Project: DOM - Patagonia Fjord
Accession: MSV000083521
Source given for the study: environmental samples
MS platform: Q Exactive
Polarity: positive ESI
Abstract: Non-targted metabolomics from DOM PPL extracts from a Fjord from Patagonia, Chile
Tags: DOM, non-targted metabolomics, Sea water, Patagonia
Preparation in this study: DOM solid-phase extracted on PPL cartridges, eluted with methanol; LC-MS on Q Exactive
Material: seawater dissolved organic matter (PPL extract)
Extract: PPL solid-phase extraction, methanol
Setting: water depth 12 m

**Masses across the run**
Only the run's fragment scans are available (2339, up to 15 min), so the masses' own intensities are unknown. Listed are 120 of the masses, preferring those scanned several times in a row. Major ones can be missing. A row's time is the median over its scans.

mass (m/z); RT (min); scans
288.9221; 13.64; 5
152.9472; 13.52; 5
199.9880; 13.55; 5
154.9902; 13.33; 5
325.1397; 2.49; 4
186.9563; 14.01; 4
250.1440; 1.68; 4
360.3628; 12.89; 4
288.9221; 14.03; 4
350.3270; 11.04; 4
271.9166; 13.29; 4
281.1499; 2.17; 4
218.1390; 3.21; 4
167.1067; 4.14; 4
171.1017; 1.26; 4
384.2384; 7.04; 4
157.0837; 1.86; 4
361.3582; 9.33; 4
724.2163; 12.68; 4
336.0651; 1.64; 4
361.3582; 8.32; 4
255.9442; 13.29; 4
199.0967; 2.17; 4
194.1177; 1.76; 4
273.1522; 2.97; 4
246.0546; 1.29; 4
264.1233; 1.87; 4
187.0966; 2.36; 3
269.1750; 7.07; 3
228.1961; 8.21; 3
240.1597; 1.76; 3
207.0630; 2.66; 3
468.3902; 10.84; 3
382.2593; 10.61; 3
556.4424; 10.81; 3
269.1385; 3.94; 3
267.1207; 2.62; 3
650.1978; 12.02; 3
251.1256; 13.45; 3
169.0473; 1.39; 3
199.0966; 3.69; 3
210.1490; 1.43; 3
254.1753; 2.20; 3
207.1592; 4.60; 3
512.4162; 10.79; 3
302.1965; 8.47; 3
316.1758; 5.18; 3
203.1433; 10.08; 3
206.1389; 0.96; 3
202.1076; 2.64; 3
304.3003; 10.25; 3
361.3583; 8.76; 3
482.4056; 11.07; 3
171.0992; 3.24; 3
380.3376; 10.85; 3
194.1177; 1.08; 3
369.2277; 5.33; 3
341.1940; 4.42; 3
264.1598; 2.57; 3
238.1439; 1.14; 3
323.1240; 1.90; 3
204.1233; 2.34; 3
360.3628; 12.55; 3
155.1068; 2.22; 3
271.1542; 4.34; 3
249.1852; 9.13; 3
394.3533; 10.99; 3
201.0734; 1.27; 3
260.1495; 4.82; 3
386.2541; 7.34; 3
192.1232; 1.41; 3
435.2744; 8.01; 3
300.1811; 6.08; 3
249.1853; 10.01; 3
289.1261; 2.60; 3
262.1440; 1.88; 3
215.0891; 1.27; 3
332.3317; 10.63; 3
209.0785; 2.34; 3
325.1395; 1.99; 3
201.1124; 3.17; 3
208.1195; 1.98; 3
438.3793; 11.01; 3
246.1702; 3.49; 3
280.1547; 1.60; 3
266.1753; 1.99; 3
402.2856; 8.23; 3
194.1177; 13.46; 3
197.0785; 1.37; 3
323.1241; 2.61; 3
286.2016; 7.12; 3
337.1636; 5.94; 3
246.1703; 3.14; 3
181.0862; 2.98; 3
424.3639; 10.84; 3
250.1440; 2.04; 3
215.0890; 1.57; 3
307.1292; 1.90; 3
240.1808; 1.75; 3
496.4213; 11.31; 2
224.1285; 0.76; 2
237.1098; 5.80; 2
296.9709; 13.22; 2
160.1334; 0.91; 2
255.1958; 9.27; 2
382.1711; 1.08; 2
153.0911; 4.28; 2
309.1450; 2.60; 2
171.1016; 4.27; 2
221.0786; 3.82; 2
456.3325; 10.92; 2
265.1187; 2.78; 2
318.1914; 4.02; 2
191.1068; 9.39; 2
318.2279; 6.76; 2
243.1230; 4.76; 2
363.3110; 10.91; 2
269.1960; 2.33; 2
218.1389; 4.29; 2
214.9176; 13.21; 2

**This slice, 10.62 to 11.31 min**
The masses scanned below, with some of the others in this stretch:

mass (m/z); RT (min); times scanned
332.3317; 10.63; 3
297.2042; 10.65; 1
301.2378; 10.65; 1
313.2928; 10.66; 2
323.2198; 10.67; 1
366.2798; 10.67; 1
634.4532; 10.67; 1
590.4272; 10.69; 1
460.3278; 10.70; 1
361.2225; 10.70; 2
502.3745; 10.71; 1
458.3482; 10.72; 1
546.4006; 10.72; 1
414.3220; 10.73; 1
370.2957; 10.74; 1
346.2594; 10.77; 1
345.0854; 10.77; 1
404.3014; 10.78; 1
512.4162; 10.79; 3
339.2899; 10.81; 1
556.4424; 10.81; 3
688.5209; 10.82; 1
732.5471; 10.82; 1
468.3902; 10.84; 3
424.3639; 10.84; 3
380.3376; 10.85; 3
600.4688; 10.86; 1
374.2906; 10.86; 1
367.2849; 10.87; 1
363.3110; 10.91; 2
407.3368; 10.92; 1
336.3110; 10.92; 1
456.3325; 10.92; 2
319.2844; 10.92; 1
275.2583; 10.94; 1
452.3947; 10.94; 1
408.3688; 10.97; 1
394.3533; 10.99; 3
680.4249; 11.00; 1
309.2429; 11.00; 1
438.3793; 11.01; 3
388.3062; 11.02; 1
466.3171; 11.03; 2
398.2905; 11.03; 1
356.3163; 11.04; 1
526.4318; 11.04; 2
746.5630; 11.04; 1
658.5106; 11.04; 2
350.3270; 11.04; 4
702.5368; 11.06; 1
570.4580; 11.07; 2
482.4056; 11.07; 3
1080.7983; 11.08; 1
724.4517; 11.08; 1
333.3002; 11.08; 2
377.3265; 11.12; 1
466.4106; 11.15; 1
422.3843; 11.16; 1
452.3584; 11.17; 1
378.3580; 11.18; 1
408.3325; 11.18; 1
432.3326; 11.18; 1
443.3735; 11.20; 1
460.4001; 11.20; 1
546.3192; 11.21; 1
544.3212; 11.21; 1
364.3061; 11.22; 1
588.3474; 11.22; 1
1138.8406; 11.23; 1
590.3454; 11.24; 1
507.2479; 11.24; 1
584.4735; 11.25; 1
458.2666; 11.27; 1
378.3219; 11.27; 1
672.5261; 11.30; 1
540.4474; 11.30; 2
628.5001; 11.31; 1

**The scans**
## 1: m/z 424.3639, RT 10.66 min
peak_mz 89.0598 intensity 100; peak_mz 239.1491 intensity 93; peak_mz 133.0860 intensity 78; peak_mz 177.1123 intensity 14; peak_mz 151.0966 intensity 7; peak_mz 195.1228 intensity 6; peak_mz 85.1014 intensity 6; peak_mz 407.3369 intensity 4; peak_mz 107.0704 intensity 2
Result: [M+NH4]+ of C22H46O6; probably Laureth-5, CCCCCCCCCCCCOCCOCCOCCOCCOCCO or a near isomer. Estimated probability 0.80.
Fragment ions: 239.1491 = C10H23O6+ loss of C12H27N | 195.1228 = C8H19O5+ | 151.0966 = C6H15O4+ | 85.1014 = C6H13+

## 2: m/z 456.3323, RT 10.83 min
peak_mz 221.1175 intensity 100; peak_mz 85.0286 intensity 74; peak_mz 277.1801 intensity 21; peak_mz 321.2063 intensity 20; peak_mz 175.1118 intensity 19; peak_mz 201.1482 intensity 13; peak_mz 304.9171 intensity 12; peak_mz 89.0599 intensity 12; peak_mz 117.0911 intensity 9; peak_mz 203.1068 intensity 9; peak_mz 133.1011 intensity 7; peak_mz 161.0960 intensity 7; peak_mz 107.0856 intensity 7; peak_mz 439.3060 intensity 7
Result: Best ion formula, uncertain: C25H46NO6+. Estimated probability 0.88.
Fragment ions: 439.3060 = C25H43O6+ loss of NH3 | 221.1175 = C13H17O3+ | 203.1068 = C13H15O2+ | 201.1482 = C11H21O3+ | 175.1118 = C12H15O+ | 161.0960 = C11H13O+ | 117.0911 = C6H13O2+ | 107.0856 = C8H11+ | 85.0286 = C4H5O2+

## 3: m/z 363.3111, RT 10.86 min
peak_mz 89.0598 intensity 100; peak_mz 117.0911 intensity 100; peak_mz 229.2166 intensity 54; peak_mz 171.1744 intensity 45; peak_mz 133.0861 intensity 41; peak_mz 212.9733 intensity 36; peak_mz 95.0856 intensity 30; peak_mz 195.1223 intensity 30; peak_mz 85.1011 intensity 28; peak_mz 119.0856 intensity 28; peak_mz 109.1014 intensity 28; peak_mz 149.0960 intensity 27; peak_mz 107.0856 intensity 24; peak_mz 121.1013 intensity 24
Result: C20H43O5+; most likely C20H42O5 as [M+H]+. No structure assigned. Estimated probability 0.92.
Fragment ions: 229.2166 = C14H29O2+ loss of C6H14O3 | 195.1223 = C8H19O5+ loss of C12H24 | 171.1744 = C11H23O+ loss of C9H20O4 | 119.0856 = C9H11+ | 117.0911 = C6H13O2+ | 109.1014 = C8H13+ | 107.0856 = C8H11+ | 95.0856 = C7H11+ | 85.1011 = C6H13+

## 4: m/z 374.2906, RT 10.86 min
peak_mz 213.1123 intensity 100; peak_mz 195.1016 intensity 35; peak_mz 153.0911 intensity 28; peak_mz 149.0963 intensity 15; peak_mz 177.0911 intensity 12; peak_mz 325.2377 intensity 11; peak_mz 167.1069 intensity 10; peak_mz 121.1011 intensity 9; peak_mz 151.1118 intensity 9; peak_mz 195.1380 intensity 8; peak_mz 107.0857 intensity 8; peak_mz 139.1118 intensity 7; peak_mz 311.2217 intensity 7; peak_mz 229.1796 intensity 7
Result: Best ion formula, uncertain: C20H40NO5+. A better scan would help confirm this. Estimated probability 0.83.
Fragment ions: 325.2377 = C19H33O4+ | 311.2217 = C18H31O4+ | 229.1796 = C13H25O3+ loss of C7H15NO2 | 195.1380 = C12H19O2+ | 195.1016 = C11H15O3+ | 177.0911 = C11H13O2+ | 167.1069 = C10H15O2+ | 153.0911 = C9H13O2+ | 151.1118 = C10H15O+ | 139.1118 = C9H15O+ | 107.0857 = C8H11+

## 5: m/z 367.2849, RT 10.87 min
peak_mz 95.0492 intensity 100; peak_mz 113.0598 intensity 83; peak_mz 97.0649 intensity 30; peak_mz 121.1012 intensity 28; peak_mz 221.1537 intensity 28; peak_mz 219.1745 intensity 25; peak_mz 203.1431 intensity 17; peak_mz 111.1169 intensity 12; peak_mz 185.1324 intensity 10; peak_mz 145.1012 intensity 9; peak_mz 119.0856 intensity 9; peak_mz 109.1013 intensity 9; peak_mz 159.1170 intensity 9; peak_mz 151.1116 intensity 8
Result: Composition C22H39O4+; not identified further. Estimated probability 0.95.
Fragment ions: 221.1537 = C14H21O2+ loss of C8H18O2 | 219.1745 = C15H23O+ loss of C7H16O3 | 185.1324 = C14H17+ | 159.1170 = C12H15+ | 151.1116 = C10H15O+ | 145.1012 = C11H13+ | 119.0856 = C9H11+ | 113.0598 = C6H9O2+ | 111.1169 = C8H15+ | 109.1013 = C8H13+ | 97.0649 = C6H9O+ | 95.0492 = C6H7O+

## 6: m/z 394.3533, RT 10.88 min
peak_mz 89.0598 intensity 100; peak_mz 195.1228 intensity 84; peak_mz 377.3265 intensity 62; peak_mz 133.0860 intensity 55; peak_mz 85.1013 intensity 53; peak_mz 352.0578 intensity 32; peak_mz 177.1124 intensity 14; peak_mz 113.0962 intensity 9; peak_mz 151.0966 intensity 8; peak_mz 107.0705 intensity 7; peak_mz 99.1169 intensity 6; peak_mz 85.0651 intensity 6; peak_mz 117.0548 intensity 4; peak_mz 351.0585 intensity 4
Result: C21H48NO5+; most likely C21H44O5 as [M+NH4]+. No structure assigned. Estimated probability 0.96. Likely class: Organooxygen compounds.
Possible structures for C21H44O5 [M+NH4]+ (probability): 2-[2-[2-(2-tridecoxyethoxy)ethoxy]ethoxy]ethanol, CCCCCCCCCCCCCOCCOCCOCCOCCO 0.39 | 2-[2-[2-[2-(11-methyldodecoxy)ethoxy]ethoxy]ethoxy]ethanol, CC(C)CCCCCCCCCCOCCOCCOCCOCCO 0.11 | CCCCCCCCCC(C)CCOCCOCCOCCOCCO (in silico) 0.03 | none of these 0.47
Fragment ions: 377.3265 = C21H45O5+ loss of NH3 | 195.1228 = C8H19O5+ loss of C13H29N | 151.0966 = C6H15O4+ | 117.0548 = C5H9O3+ | 113.0962 = C7H13O+ | 107.0705 = C4H11O3+ | 99.1169 = C7H15+ | 85.1013 = C6H13+ | 85.0651 = C5H9O+

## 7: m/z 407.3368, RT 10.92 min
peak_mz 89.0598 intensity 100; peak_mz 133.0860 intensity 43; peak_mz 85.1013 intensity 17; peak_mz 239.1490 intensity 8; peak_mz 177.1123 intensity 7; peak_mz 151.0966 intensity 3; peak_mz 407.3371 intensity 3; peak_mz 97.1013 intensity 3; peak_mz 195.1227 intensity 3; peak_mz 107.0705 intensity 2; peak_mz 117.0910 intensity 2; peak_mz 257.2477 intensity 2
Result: This mass peaks at the same time as that of scan 1, and together they fit one molecule, C22H46O6, as [M+NH4]+ there and [M+H]+ here. C22H46O6, [M+H]+: Laureth-5 or an isomer (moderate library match). CCCCCCCCCCCCOCCOCCOCCOCCOCCO Chain, branch and double-bond positions are not determined.
Fragment ions: 407.3371 = C22H47O6+ (precursor) | 239.1490 = C10H23O6+ loss of C12H24 | 195.1227 = C8H19O5+ | 151.0966 = C6H15O4+ | 117.0910 = C6H13O2+ | 97.1013 = C7H13+ | 85.1013 = C6H13+

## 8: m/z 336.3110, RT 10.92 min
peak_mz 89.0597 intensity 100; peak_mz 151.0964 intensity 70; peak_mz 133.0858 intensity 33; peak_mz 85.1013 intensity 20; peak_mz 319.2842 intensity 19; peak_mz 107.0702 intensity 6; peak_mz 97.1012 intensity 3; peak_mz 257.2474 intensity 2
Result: [M+NH4]+ of C18H38O4; probably Triethylene Glycol Monododecyl Ether, CCCCCCCCCCCCOCCOCCOCCO or a near isomer. Estimated probability 0.72.
Fragment ions: 319.2842 = C18H39O4+ loss of NH3 | 151.0964 = C6H15O4+ loss of C12H27N | 107.0702 = C4H11O3+ | 85.1013 = C6H13+

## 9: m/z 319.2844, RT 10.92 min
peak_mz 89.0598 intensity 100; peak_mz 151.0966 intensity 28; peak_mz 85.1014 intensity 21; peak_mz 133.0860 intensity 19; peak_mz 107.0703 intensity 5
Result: Elutes with scan 8, and the two masses fit one molecule, C18H38O4, as [M+NH4]+ there and [M+H]+ here. Level 3: C18H38O4 | [M+H]+ | Triethylene Glycol Monododecyl Ether or isomer | C(CCC)CCCCCCCCOCCOCCOCCO Chain isomers are possible.
Fragment ions: 151.0966 = C6H15O4+ loss of C12H24 | 107.0703 = C4H11O3+ | 85.1014 = C6H13+

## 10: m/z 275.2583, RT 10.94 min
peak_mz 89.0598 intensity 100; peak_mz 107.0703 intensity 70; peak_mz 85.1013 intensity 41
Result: [M+H]+ of C16H34O3; probably 2-(2-dodecoxyethoxy)ethanol, CCCCCCCCCCCCOCCOCCO or a near isomer. Estimated probability 0.76. Likely class: Organooxygen compounds.
Fragment ions: 107.0703 = C4H11O3+ loss of C12H24 | 85.1013 = C6H13+ loss of C10H22O3

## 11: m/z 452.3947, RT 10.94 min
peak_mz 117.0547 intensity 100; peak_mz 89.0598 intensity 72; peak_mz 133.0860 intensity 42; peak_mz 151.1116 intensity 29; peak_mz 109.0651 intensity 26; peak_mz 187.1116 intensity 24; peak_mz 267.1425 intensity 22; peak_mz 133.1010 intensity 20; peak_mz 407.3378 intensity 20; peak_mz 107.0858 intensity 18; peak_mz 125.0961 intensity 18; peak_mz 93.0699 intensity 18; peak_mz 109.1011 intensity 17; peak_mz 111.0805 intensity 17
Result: [M+NH4]+ of C24H50O6; a weak lead is CCCCCCCCCCCCCCOCCOCCOCCOCCOCCO or something close to it. A better scan would help confirm this. Estimated probability 0.59.
Fragment ions: 407.3378 = C22H47O6+ loss of C2H7N | 151.1116 = C10H15O+ | 125.0961 = C8H13O+ | 117.0547 = C5H9O3+ | 111.0805 = C7H11O+ | 109.1011 = C8H13+ | 109.0651 = C7H9O+ | 107.0858 = C8H11+ | 93.0699 = C7H9+

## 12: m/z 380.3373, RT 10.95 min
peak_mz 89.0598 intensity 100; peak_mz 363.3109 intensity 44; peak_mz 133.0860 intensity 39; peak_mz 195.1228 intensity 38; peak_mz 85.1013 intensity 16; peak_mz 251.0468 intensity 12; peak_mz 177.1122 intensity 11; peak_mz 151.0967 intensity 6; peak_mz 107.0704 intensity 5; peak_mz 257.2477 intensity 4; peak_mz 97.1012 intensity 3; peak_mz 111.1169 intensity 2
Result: Appears at about the same time as scan 3, and together they fit one molecule, C20H42O5, as [M+H]+ there and [M+NH4]+ here. [M+NH4]+ of C20H42O5; probably 3,6,9,12-Tetraoxatetracosan-1-ol, CCCCCCCCCCCCOCCOCCOCCOCCO or a near isomer. Estimated probability 0.83.
Fragment ions: 363.3109 = C20H43O5+ loss of NH3 | 195.1228 = C8H19O5+ loss of C12H27N | 151.0967 = C6H15O4+ | 107.0704 = C4H11O3+ | 85.1013 = C6H13+

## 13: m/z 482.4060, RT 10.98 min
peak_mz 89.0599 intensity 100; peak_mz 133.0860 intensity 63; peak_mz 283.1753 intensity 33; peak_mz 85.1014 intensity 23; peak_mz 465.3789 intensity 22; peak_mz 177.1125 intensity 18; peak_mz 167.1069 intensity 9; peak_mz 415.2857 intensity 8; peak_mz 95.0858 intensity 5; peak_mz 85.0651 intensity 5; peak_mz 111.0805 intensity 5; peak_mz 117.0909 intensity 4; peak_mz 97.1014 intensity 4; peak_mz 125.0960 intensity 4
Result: C25H56NO7+; most likely C25H52O7 as [M+NH4]+. No structure assigned. Estimated probability 0.96. Likely class: Organooxygen compounds.
Fragment ions: 465.3789 = C25H53O7+ loss of NH3 | 283.1753 = C12H27O7+ loss of C13H29N | 167.1069 = C10H15O2+ | 111.0805 = C7H11O+ | 95.0858 = C7H11+ | 85.1014 = C6H13+ | 85.0651 = C5H9O+

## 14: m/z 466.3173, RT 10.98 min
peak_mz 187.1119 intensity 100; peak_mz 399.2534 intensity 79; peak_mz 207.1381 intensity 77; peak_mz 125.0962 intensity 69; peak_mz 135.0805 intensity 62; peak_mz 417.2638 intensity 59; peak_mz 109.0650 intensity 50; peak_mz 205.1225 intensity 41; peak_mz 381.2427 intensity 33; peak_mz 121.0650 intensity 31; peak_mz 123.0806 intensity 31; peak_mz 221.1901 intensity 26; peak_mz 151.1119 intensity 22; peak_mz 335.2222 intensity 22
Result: C26H44NO6+; most likely C26H40O6 as [M+NH4]+. No structure assigned. Estimated probability 0.92.
Fragment ions: 417.2638 = C25H37O5+ | 399.2534 = C25H35O4+ | 381.2427 = C25H33O3+ | 335.2222 = C20H31O4+ loss of C6H13NO2 | 221.1901 = C15H25O+ | 207.1381 = C13H19O2+ | 205.1225 = C13H17O2+ | 187.1119 = C13H15O+ | 151.1119 = C10H15O+ | 125.0962 = C8H13O+ | 121.0650 = C8H9O+ | 109.0650 = C7H9O+

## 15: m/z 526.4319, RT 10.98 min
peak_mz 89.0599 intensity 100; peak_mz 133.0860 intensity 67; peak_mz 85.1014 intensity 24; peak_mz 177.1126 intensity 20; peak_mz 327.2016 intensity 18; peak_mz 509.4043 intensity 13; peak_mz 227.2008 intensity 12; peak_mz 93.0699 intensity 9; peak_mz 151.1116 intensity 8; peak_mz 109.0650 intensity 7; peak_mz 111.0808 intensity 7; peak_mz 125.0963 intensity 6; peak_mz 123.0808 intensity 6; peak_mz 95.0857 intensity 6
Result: C27H60NO8+; most likely C27H56O8 as [M+NH4]+. No structure assigned. A better scan would help confirm this. Estimated probability 0.89.
Fragment ions: 509.4043 = C27H57O8+ loss of NH3 | 327.2016 = C14H31O8+ loss of C13H29N | 227.2008 = C14H27O2+ | 151.1116 = C10H15O+ | 125.0963 = C8H13O+ | 111.0808 = C7H11O+ | 109.0650 = C7H9O+ | 95.0857 = C7H11+ | 93.0699 = C7H9+ | 85.1014 = C6H13+

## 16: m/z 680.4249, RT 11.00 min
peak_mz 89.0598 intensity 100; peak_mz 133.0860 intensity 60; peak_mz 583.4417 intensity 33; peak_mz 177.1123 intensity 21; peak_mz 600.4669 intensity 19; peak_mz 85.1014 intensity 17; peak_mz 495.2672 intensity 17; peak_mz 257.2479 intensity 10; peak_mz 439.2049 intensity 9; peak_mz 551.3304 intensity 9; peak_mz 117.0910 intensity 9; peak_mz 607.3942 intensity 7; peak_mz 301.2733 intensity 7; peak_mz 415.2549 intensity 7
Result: [M+NH4]+ of C30H62O13S; a weak lead is CCCCCCCCCCCCOCCOCCOCCOCCOCCOCCOCCOCCOCCOS(=O)(=O)O or something close to it. Estimated probability 0.57.
Fragment ions: 583.4417 = C30H63O10+ loss of H3NO3S | 415.2549 = C18H39O10+ | 301.2733 = C18H37O3+ | 257.2479 = C16H33O2+ | 177.1123 = C8H17O4+ | 117.0910 = C6H13O2+ | 89.0598 = C4H9O2+ | 85.1014 = C6H13+

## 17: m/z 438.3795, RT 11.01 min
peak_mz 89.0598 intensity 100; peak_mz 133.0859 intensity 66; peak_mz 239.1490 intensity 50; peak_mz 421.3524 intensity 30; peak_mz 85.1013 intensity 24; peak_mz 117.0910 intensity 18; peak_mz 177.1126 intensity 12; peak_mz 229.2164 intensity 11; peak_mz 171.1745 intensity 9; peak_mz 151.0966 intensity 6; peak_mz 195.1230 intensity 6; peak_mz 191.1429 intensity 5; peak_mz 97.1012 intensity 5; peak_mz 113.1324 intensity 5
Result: C23H52NO6+; most likely C23H48O6 as [M+NH4]+. No structure assigned. Estimated probability 0.96. Likely class: Organooxygen compounds.
Fragment ions: 421.3524 = C23H49O6+ loss of NH3 | 239.1490 = C10H23O6+ loss of C13H29N | 229.2164 = C14H29O2+ | 195.1230 = C8H19O5+ | 191.1429 = C13H19O+ | 171.1745 = C11H23O+ | 151.0966 = C6H15O4+ | 117.0910 = C6H13O2+ | 113.1324 = C8H17+ | 97.1012 = C7H13+ | 85.1013 = C6H13+

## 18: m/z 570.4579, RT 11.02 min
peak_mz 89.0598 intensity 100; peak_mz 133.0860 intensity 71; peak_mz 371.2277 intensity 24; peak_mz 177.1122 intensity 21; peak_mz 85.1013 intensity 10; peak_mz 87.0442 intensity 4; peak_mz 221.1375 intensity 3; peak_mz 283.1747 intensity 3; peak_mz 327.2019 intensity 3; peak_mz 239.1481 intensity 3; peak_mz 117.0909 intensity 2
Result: C29H64NO9+; most likely C29H60O9 as [M+NH4]+. No structure assigned. Estimated probability 0.95. Likely class: Organooxygen compounds.
Possible structures for C29H60O9 [M+NH4]+ (probability): CCCCCCCCCCCC(C)OCCOCCOCCOCCOCCOCCOCCOCCO 0.26 | CCCCCCCCCCCCCOCCOCCOCCOCCOCCOCCOCCOCCO 0.14 | CCCCCCCCCCC(CC)OCCOCCOCCOCCOCCOCCOCCOCCO (in silico) 0.04 | CCCCCCC(CCCCCC)OCCOCCOCCOCCOCCOCCOCCOCCO (in silico) 0.03 | none of these 0.53
Fragment ions: 371.2277 = C16H35O9+ loss of C13H29N | 177.1122 = C8H17O4+ | 89.0598 = C4H9O2+ | 87.0442 = C4H7O2+ | 85.1013 = C6H13+

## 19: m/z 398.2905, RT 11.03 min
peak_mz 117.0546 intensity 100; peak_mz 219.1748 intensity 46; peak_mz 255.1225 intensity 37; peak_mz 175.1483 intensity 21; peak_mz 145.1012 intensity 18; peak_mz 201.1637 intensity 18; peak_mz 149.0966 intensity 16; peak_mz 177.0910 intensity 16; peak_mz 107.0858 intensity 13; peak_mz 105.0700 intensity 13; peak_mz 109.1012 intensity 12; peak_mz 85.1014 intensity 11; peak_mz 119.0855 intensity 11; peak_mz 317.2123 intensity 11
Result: Best ion formula, uncertain: C22H40NO5+. The call may need more than this one scan. Estimated probability 0.66.
Fragment ions: 255.1225 = C13H19O5+ loss of C9H21N | 219.1748 = C15H23O+ loss of C7H17NO4 | 201.1637 = C15H21+ | 177.0910 = C11H13O2+ | 175.1483 = C13H19+ | 145.1012 = C11H13+ | 119.0855 = C9H11+ | 117.0546 = C5H9O3+ | 109.1012 = C8H13+ | 107.0858 = C8H11+ | 105.0700 = C8H9+ | 85.1014 = C6H13+

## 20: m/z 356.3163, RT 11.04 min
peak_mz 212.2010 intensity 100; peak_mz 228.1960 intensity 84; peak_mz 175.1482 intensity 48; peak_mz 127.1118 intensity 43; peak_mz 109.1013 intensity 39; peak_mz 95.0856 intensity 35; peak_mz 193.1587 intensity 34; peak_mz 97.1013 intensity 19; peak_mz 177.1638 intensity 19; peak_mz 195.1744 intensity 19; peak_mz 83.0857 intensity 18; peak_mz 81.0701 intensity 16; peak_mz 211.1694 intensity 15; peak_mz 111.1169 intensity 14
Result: Composition C21H42NO3+; not identified further. Estimated probability 0.94.
Fragment ions: 228.1960 = C13H26NO2+ loss of C8H16O | 212.2010 = C13H26NO+ loss of C8H16O2 | 211.1694 = C13H23O2+ loss of C8H19NO | 195.1744 = C13H23O+ loss of C8H19NO2 | 193.1587 = C13H21O+ | 177.1638 = C13H21+ | 175.1482 = C13H19+ | 127.1118 = C8H15O+ | 111.1169 = C8H15+ | 109.1013 = C8H13+ | 97.1013 = C7H13+ | 95.0856 = C7H11+ | 83.0857 = C6H11+ | 81.0701 = C6H9+

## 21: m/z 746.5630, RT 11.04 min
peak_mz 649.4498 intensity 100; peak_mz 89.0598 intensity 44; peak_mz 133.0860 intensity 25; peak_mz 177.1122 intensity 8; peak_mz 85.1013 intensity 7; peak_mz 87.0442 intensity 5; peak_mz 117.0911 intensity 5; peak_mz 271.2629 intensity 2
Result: Best ion formula, uncertain: C37H80NO13+. A better scan would help confirm this. Some main peaks are unassigned, so the spectrum may be mixed.

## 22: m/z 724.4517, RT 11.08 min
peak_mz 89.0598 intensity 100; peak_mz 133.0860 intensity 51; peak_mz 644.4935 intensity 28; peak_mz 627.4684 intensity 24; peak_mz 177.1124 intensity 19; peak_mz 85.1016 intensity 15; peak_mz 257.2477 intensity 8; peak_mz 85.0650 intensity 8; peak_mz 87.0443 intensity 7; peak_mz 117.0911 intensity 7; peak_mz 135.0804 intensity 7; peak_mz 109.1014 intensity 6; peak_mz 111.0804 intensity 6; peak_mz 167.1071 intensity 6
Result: C32H70NO14S+; most likely C32H66O14S as [M+NH4]+. No structure assigned. Estimated probability 0.74.
Possible structures for C32H66O14S [M+NH4]+ (probability): CCCCCCCCCCCCOCCOCCOCCOCCOCCOCCOCCOCCOCCOCCOS(=O)(=O)O 0.44 | none of these 0.56
Fragment ions: 627.4684 = C32H67O11+ loss of H3NO3S | 257.2477 = C16H33O2+ | 177.1124 = C8H17O4+ | 167.1071 = C10H15O2+ | 117.0911 = C6H13O2+ | 111.0804 = C7H11O+ | 109.1014 = C8H13+ | 89.0598 = C4H9O2+ | 87.0443 = C4H7O2+ | 85.1016 = C6H13+ | 85.0650 = C5H9O+

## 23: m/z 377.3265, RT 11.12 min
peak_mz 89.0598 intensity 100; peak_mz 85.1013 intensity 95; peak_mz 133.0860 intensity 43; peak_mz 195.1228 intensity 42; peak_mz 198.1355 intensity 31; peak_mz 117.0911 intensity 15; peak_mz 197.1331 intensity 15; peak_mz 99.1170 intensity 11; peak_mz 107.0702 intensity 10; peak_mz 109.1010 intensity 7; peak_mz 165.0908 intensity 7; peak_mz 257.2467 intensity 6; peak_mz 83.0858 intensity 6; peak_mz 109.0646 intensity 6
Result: C21H45O5+; most likely C21H44O5 as [M+H]+. No structure assigned. Estimated probability 0.94. Likely class: Organooxygen compounds.
Fragment ions: 257.2467 = C16H33O2+ loss of C5H12O3 | 195.1228 = C8H19O5+ loss of C13H26 | 117.0911 = C6H13O2+ | 109.1010 = C8H13+ | 109.0646 = C7H9O+ | 107.0702 = C4H11O3+ | 99.1170 = C7H15+ | 85.1013 = C6H13+ | 83.0858 = C6H11+

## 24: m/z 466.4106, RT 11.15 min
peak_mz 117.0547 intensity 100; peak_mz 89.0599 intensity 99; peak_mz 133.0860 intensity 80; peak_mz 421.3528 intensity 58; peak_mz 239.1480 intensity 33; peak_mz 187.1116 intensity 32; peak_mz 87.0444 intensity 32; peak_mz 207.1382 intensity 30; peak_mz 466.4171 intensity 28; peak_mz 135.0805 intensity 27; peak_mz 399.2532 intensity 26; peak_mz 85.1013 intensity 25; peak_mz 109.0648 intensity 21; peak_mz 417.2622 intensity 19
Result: [M+NH4]+ of C25H52O6; a weak lead is CCCCCCCCCCCCCCCOCCOCCOCCOCCOCCO or something close to it. A better scan would help confirm this. Estimated probability 0.51.
Possible structures for C25H52O6 [M+NH4]+ (probability): CCCCCCCCCCCCCCCOCCOCCOCCOCCOCCO 0.20 | none of these 0.80
Fragment ions: 421.3528 = C23H49O6+ loss of C2H7N | 207.1382 = C13H19O2+ | 117.0547 = C5H9O3+ | 109.0648 = C7H9O+ | 87.0444 = C4H7O2+ | 85.1013 = C6H13+

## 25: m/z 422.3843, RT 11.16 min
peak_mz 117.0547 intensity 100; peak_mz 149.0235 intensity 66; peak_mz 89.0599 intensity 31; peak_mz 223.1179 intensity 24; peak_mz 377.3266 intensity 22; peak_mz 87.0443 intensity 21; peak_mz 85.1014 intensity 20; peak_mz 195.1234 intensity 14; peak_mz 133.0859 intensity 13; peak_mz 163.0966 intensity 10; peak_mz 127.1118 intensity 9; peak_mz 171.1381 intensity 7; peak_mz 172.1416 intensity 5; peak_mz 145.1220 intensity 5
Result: C23H52NO5+; most likely C23H48O5 as [M+NH4]+. No structure assigned. A better scan would help confirm this. Estimated probability 0.90.
Possible structures for C23H48O5 [M+NH4]+ (probability): 2-[2-[2-(2-pentadecoxyethoxy)ethoxy]ethoxy]ethanol, CCCCCCCCCCCCCCCOCCOCCOCCOCCO 0.41 | none of these 0.59
Fragment ions: 377.3266 = C21H45O5+ loss of C2H7N | 195.1234 = C8H19O5+ | 171.1381 = C10H19O2+ | 163.0966 = C7H15O4+ | 145.1220 = C8H17O2+ | 127.1118 = C8H15O+ | 117.0547 = C5H9O3+ | 87.0443 = C4H7O2+ | 85.1014 = C6H13+

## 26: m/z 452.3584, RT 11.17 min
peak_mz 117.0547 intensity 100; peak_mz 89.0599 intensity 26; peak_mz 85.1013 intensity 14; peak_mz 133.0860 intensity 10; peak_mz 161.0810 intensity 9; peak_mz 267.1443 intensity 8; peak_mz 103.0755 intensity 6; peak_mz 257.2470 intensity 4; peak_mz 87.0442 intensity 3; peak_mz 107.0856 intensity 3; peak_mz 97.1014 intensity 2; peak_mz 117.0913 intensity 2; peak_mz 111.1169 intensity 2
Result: [M+NH4]+ of C23H46O7; a weak lead is CCCCCCCCCCCCOCCOCCOCCOCCOCC(=O)OC or something close to it. Estimated probability 0.59. Likely class: Carboxylic acids and derivatives.
Fragment ions: 267.1443 = C11H23O7+ loss of C12H27N | 161.0810 = C7H13O4+ | 117.0547 = C5H9O3+ | 103.0755 = C5H11O2+ | 89.0599 = C4H9O2+ | 85.1013 = C6H13+

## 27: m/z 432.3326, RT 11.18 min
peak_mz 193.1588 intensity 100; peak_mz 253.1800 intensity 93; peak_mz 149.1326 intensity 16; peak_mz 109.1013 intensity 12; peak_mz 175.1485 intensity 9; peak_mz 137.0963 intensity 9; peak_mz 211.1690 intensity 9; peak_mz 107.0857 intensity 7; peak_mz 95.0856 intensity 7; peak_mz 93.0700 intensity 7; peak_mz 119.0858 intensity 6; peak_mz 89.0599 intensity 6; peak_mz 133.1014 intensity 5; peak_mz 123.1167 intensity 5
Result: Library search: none. Tentative formulas, best first: C23H46NO6+ 0.64. If C23H46NO6+: peaks explained: 211.1690 C13H23O2+, 193.1588 C13H21O+, 175.1485 C13H19+, 149.1326 C11H17+, 137.0963 C9H13O+, 123.1167 C9H15+, 119.0858 C9H11+, 109.1013 C8H13+, 107.0857 C8H11+, 95.0856 C7H11+, 93.0700 C7H9+.

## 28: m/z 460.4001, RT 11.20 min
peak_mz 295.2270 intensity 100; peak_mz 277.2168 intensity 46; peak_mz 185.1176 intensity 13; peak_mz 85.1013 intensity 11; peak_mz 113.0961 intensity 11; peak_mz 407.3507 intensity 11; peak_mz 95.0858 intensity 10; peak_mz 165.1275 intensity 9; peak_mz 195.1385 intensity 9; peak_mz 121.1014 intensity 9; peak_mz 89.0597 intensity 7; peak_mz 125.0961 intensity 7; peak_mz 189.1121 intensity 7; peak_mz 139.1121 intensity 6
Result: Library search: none. Tentative formulas, best first: C26H54NO5+ 0.22. By mass alone: 165.1275 C11H17O+, 139.1121 C9H15O+, 125.0961 C8H13O+, 113.0961 C7H13O+, 95.0858 C7H11+, 89.0597 C4H9O2+, 85.1013 C6H13+.

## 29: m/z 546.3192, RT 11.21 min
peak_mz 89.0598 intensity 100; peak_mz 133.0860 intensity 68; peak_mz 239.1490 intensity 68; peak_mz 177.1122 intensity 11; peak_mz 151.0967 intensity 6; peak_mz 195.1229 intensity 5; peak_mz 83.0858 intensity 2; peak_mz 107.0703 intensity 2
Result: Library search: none. Tentative formulas, best first: C27H49NO8P+ 0.56. The first would be C27H48NO8P as [M+H]+. If C27H49NO8P+: assigned ions: 195.1229 C8H19O5+, 151.0967 C6H15O4+.

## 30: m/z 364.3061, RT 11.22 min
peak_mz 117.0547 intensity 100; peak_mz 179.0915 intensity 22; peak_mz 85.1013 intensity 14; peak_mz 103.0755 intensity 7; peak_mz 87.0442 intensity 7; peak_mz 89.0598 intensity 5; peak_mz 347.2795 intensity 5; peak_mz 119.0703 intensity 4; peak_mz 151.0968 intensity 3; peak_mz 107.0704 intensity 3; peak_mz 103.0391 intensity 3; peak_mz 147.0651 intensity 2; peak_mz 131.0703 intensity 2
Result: [M+NH4]+ of C19H38O5; a weak lead is methyl 2-[2-(2-dodecoxyethoxy)ethoxy]acetate, CCCCCCCCCCCCOCCOCCOCC(=O)OC or something close to it. Estimated probability 0.55.
Fragment ions: 347.2795 = C19H39O5+ loss of NH3 | 179.0915 = C7H15O5+ loss of C12H27N | 119.0703 = C5H11O3+ | 117.0547 = C5H9O3+ | 103.0755 = C5H11O2+ | 87.0442 = C4H7O2+ | 85.1013 = C6H13+

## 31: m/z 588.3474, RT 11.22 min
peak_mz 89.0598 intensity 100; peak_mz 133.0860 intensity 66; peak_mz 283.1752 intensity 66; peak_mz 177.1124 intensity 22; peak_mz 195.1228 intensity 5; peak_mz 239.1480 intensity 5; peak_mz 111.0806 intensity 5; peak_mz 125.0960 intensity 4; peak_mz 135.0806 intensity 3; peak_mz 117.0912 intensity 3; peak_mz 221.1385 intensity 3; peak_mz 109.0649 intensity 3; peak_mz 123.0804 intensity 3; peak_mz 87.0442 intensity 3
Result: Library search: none. Formula: undetermined. By mass alone: 89.0598 C4H9O2+. Often a marker: 89.0598 (polyethylene glycol unit); isomers are possible.

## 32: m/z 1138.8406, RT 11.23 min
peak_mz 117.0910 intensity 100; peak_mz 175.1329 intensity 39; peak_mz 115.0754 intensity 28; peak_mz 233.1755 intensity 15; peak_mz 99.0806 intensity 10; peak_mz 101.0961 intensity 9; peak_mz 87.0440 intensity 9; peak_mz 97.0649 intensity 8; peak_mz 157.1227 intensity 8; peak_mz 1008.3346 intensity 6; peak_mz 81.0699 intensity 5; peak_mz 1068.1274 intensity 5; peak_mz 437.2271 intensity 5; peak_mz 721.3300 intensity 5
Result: Tentatively CC(O)COC(C)COC(C)COC(C)COC(C)COC(C)COC(C)COC(C)COC(C)COC(C)COC(C)COC(C)COC(C)COC(C)COC(C)COC(C)COC(C)COC(C)COC(C)CO (C57H116O20, [M+NH4]+). Estimated probability 0.60.
Possible structures for C57H116O20 [M+NH4]+ (probability): CC(O)COC(C)COC(C)COC(C)COC(C)COC(C)COC(C)COC(C)COC(C)COC(C)COC(C)COC(C)COC(C)COC(C)COC(C)COC(C)COC(C)COC(C)COC(C)CO 0.60 | none of these 0.40
Fragment ions: 437.2271 = C34H29+ | 233.1755 = C12H25O4+ | 175.1329 = C9H19O3+ | 157.1227 = C9H17O2+ | 117.0910 = C6H13O2+ | 115.0754 = C6H11O2+ | 101.0961 = C6H13O+ | 99.0806 = C6H11O+ | 97.0649 = C6H9O+ | 87.0440 = C4H7O2+ | 81.0699 = C6H9+

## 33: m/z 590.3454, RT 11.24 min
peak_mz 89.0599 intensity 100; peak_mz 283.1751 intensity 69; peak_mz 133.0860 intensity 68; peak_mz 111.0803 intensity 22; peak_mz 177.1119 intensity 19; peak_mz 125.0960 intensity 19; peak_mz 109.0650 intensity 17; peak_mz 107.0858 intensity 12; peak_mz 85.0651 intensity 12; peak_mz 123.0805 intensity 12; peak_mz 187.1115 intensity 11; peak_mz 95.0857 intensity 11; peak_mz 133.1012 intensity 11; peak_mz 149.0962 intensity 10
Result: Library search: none. Tentative formulas, best first: C29H53NO9P+ 0.63. The first would be C29H52NO9P as [M+H]+. If C29H53NO9P+: fragments: 187.1115 C13H15O+, 177.1119 C8H17O4+, 125.0960 C8H13O+, 111.0803 C7H11O+, 109.0650 C7H9O+, 107.0858 C8H11+, 95.0857 C7H11+, 89.0599 C4H9O2+, 85.0651 C5H9O+.

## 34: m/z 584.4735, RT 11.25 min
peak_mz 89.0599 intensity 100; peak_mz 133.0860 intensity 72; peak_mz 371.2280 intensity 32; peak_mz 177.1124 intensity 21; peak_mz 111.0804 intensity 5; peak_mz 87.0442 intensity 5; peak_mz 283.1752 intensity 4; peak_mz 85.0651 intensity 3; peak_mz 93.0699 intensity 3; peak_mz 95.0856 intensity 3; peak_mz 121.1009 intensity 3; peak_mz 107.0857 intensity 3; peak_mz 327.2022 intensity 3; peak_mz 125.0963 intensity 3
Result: [M+NH4]+ of C30H62O9; a weak lead is CCCCCCCCCCCCCCOCCOCCOCCOCCOCCOCCOCCOCCO or something close to it. Estimated probability 0.57. Likely class: Organooxygen compounds.
Fragment ions: 371.2280 = C16H35O9+ | 283.1752 = C12H27O7+ | 177.1124 = C8H17O4+ | 111.0804 = C7H11O+ | 89.0599 = C4H9O2+ | 87.0442 = C4H7O2+

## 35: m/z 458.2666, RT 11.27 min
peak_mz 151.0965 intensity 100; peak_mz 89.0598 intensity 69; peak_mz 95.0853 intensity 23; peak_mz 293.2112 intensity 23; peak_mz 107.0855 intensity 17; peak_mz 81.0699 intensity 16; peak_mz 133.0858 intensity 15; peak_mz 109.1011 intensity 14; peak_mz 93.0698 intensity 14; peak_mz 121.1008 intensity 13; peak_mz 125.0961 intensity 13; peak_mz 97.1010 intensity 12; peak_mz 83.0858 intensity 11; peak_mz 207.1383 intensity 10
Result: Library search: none. Tentative formulas, best first: C23H41NO6P+ 0.48. By mass alone: 151.0965 C6H15O4+, 125.0961 C8H13O+, 109.1011 C8H13+, 107.0855 C8H11+, 97.1010 C7H13+, 95.0853 C7H11+, 93.0698 C7H9+, 89.0598 C4H9O2+, 83.0858 C6H11+, 81.0699 C6H9+. Often a marker: 89.0598 (polyethylene glycol unit); isomers are possible.

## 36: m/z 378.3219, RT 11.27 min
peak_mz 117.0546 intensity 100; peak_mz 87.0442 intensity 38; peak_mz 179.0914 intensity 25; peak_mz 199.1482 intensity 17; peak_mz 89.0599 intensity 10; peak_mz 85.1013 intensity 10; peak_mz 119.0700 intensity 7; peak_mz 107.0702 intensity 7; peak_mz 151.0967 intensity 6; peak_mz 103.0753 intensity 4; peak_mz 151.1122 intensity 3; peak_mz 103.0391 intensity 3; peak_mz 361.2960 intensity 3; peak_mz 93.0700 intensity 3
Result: [M+NH4]+ of C20H40O5; a weak lead is methyl 2-[2-(2-tridecoxyethoxy)ethoxy]acetate, CCCCCCCCCCCCCOCCOCCOCC(=O)OC or something close to it. Estimated probability 0.53.
Fragment ions: 199.1482 = C15H19+ | 179.0914 = C7H15O5+ loss of C13H29N | 151.0967 = C6H15O4+ | 119.0700 = C5H11O3+ | 117.0546 = C5H9O3+ | 107.0702 = C4H11O3+ | 87.0442 = C4H7O2+ | 85.1013 = C6H13+

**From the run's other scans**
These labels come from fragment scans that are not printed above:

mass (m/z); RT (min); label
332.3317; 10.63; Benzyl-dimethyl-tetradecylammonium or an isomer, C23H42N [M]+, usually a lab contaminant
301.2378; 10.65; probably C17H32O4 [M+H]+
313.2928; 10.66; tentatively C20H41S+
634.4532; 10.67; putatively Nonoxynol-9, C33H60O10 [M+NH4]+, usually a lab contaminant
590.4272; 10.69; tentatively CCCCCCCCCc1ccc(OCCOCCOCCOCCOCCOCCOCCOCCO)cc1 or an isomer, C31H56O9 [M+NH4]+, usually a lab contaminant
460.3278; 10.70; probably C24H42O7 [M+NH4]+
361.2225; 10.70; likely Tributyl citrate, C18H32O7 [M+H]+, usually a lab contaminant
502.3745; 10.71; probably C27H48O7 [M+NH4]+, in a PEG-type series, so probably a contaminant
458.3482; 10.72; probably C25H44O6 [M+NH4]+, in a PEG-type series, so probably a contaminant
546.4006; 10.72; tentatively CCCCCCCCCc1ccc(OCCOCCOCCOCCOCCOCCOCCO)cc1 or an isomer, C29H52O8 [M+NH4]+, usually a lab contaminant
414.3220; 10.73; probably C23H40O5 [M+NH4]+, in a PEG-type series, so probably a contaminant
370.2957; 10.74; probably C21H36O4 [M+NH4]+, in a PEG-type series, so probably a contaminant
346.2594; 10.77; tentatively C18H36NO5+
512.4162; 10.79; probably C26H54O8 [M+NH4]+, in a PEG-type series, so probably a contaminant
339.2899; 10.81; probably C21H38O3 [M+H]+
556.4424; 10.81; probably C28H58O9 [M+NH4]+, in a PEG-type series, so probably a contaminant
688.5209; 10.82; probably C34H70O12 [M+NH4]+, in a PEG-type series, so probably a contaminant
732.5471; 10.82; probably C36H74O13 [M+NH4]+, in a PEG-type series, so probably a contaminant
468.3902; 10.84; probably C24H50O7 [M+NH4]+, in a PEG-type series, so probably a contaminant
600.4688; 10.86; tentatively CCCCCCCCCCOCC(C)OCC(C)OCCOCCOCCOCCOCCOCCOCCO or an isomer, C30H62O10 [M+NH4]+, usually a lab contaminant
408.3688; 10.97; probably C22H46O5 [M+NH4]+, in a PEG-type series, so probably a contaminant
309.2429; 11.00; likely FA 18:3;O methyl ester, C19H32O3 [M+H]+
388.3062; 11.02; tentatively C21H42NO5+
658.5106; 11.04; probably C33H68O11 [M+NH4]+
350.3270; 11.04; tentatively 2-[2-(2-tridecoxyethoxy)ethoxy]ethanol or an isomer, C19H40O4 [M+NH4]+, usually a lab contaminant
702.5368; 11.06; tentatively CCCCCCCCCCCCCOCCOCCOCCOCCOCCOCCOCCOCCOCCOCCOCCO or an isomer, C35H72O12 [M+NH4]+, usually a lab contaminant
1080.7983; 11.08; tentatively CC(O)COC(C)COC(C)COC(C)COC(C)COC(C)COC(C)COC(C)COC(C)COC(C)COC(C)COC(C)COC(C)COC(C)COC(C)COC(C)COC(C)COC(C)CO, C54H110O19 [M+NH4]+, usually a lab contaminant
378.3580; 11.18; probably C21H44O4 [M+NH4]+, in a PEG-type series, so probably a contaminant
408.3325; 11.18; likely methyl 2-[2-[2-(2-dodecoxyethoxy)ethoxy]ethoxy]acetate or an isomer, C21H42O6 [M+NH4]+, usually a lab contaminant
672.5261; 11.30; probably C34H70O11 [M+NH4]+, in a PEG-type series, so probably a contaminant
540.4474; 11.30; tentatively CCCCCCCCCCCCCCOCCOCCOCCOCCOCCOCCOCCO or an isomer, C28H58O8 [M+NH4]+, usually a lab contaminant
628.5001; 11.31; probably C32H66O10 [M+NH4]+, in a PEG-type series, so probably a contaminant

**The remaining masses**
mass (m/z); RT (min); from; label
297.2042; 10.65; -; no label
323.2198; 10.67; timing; probably [M+Na]+ of the molecule that gives 301.2378 (C17H32O4)
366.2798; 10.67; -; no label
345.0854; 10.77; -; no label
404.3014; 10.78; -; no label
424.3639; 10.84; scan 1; likely Laureth-5 or an isomer, C22H46O6 [M+NH4]+, usually a lab contaminant
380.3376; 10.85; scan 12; likely 3,6,9,12-Tetraoxatetracosan-1-ol or an isomer, C20H42O5 [M+NH4]+, usually a lab contaminant
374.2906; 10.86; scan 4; tentatively C20H40NO5+
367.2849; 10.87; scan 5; C22H39O4+
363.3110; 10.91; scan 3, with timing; probably [M+H]+ of the molecule that gives 380.3376 (likely 3,6,9,12-Tetraoxatetracosan-1-ol or an isomer), usually a lab contaminant
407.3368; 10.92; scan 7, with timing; probably [M+H]+ of the molecule that gives 424.3639 (likely Laureth-5 or an isomer), usually a lab contaminant
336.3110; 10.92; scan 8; likely Triethylene Glycol Monododecyl Ether or an isomer, C18H38O4 [M+NH4]+, usually a lab contaminant
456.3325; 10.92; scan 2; tentatively C25H46NO6+
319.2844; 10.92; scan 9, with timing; probably [M+H]+ of the molecule that gives 336.3110 (likely Triethylene Glycol Monododecyl Ether or an isomer), usually a lab contaminant
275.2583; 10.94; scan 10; likely 2-(2-dodecoxyethoxy)ethanol or an isomer, C16H34O3 [M+H]+, usually a lab contaminant
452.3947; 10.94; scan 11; tentatively CCCCCCCCCCCCCCOCCOCCOCCOCCOCCO or an isomer, C24H50O6 [M+NH4]+, usually a lab contaminant
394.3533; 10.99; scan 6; probably C21H44O5 [M+NH4]+, in a PEG-type series, so probably a contaminant
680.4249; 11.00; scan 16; tentatively CCCCCCCCCCCCOCCOCCOCCOCCOCCOCCOCCOCCOCCOS(=O)(=O)O or an isomer, C30H62O13S [M+NH4]+, usually a lab contaminant
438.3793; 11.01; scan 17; probably C23H48O6 [M+NH4]+, in a PEG-type series, so probably a contaminant
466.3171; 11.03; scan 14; probably C26H40O6 [M+NH4]+
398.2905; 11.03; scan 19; tentatively C22H40NO5+
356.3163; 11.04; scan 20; C21H42NO3+
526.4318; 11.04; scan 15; probably C27H56O8 [M+NH4]+, in a PEG-type series, so probably a contaminant
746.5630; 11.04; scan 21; tentatively C37H80NO13+ (the spectrum may be mixed)
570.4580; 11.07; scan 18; probably C29H60O9 [M+NH4]+, in a PEG-type series, so probably a contaminant
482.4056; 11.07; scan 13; probably C25H52O7 [M+NH4]+, in a PEG-type series, so probably a contaminant
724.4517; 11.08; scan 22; probably C32H66O14S [M+NH4]+
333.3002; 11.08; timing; probably [M+H]+ of the molecule that gives 350.3270 (tentatively 2-[2-(2-tridecoxyethoxy)ethoxy]ethanol or an isomer), usually a lab contaminant
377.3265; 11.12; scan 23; probably C21H44O5 [M+H]+
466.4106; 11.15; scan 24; tentatively CCCCCCCCCCCCCCCOCCOCCOCCOCCOCCO or an isomer, C25H52O6 [M+NH4]+, usually a lab contaminant
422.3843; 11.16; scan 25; probably C23H48O5 [M+NH4]+, in a PEG-type series, so probably a contaminant
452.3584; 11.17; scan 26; tentatively CCCCCCCCCCCCOCCOCCOCCOCCOCC(=O)OC or an isomer, C23H46O7 [M+NH4]+, usually a lab contaminant
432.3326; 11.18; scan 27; no label
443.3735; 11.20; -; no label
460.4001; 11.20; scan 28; no label
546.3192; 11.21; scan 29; no label
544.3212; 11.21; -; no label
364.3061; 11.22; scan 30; tentatively methyl 2-[2-(2-dodecoxyethoxy)ethoxy]acetate or an isomer, C19H38O5 [M+NH4]+, usually a lab contaminant
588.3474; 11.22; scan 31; no label
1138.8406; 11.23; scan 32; tentatively CC(O)COC(C)COC(C)COC(C)COC(C)COC(C)COC(C)COC(C)COC(C)COC(C)COC(C)COC(C)COC(C)COC(C)COC(C)COC(C)COC(C)COC(C)COC(C)CO, C57H116O20 [M+NH4]+, usually a lab contaminant
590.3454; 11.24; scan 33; no label
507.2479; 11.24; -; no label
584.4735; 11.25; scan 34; tentatively CCCCCCCCCCCCCCOCCOCCOCCOCCOCCOCCOCCOCCO or an isomer, C30H62O9 [M+NH4]+, usually a lab contaminant
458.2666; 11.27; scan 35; no label
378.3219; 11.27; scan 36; tentatively methyl 2-[2-(2-tridecoxyethoxy)ethoxy]acetate or an isomer, C20H40O5 [M+NH4]+, usually a lab contaminant

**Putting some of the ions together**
- At 10.65 min, 2 masses probably come from one molecule, C17H32O4: 301.2378 [M+H]+ and 323.2198 [M+Na]+.
- At 10.84 min, 2 masses probably come from one molecule, likely Laureth-5 or an isomer (C22H46O6), usually a lab contaminant: 424.3639 [M+NH4]+ and 407.3368 [M+H]+.
- At 10.85 min, 2 masses probably come from one molecule, likely 3,6,9,12-Tetraoxatetracosan-1-ol or an isomer (C20H42O5), usually a lab contaminant: 380.3376 [M+NH4]+ and 363.3110 [M+H]+.
- At 10.92 min, 2 masses probably come from one molecule, likely Triethylene Glycol Monododecyl Ether or an isomer (C18H38O4), usually a lab contaminant: 336.3110 [M+NH4]+ and 319.2844 [M+H]+.
- At 11.04 min, 2 masses probably come from one molecule, tentatively 2-[2-(2-tridecoxyethoxy)ethoxy]ethanol or an isomer (C19H40O4), usually a lab contaminant: 350.3270 [M+NH4]+ and 333.3002 [M+H]+.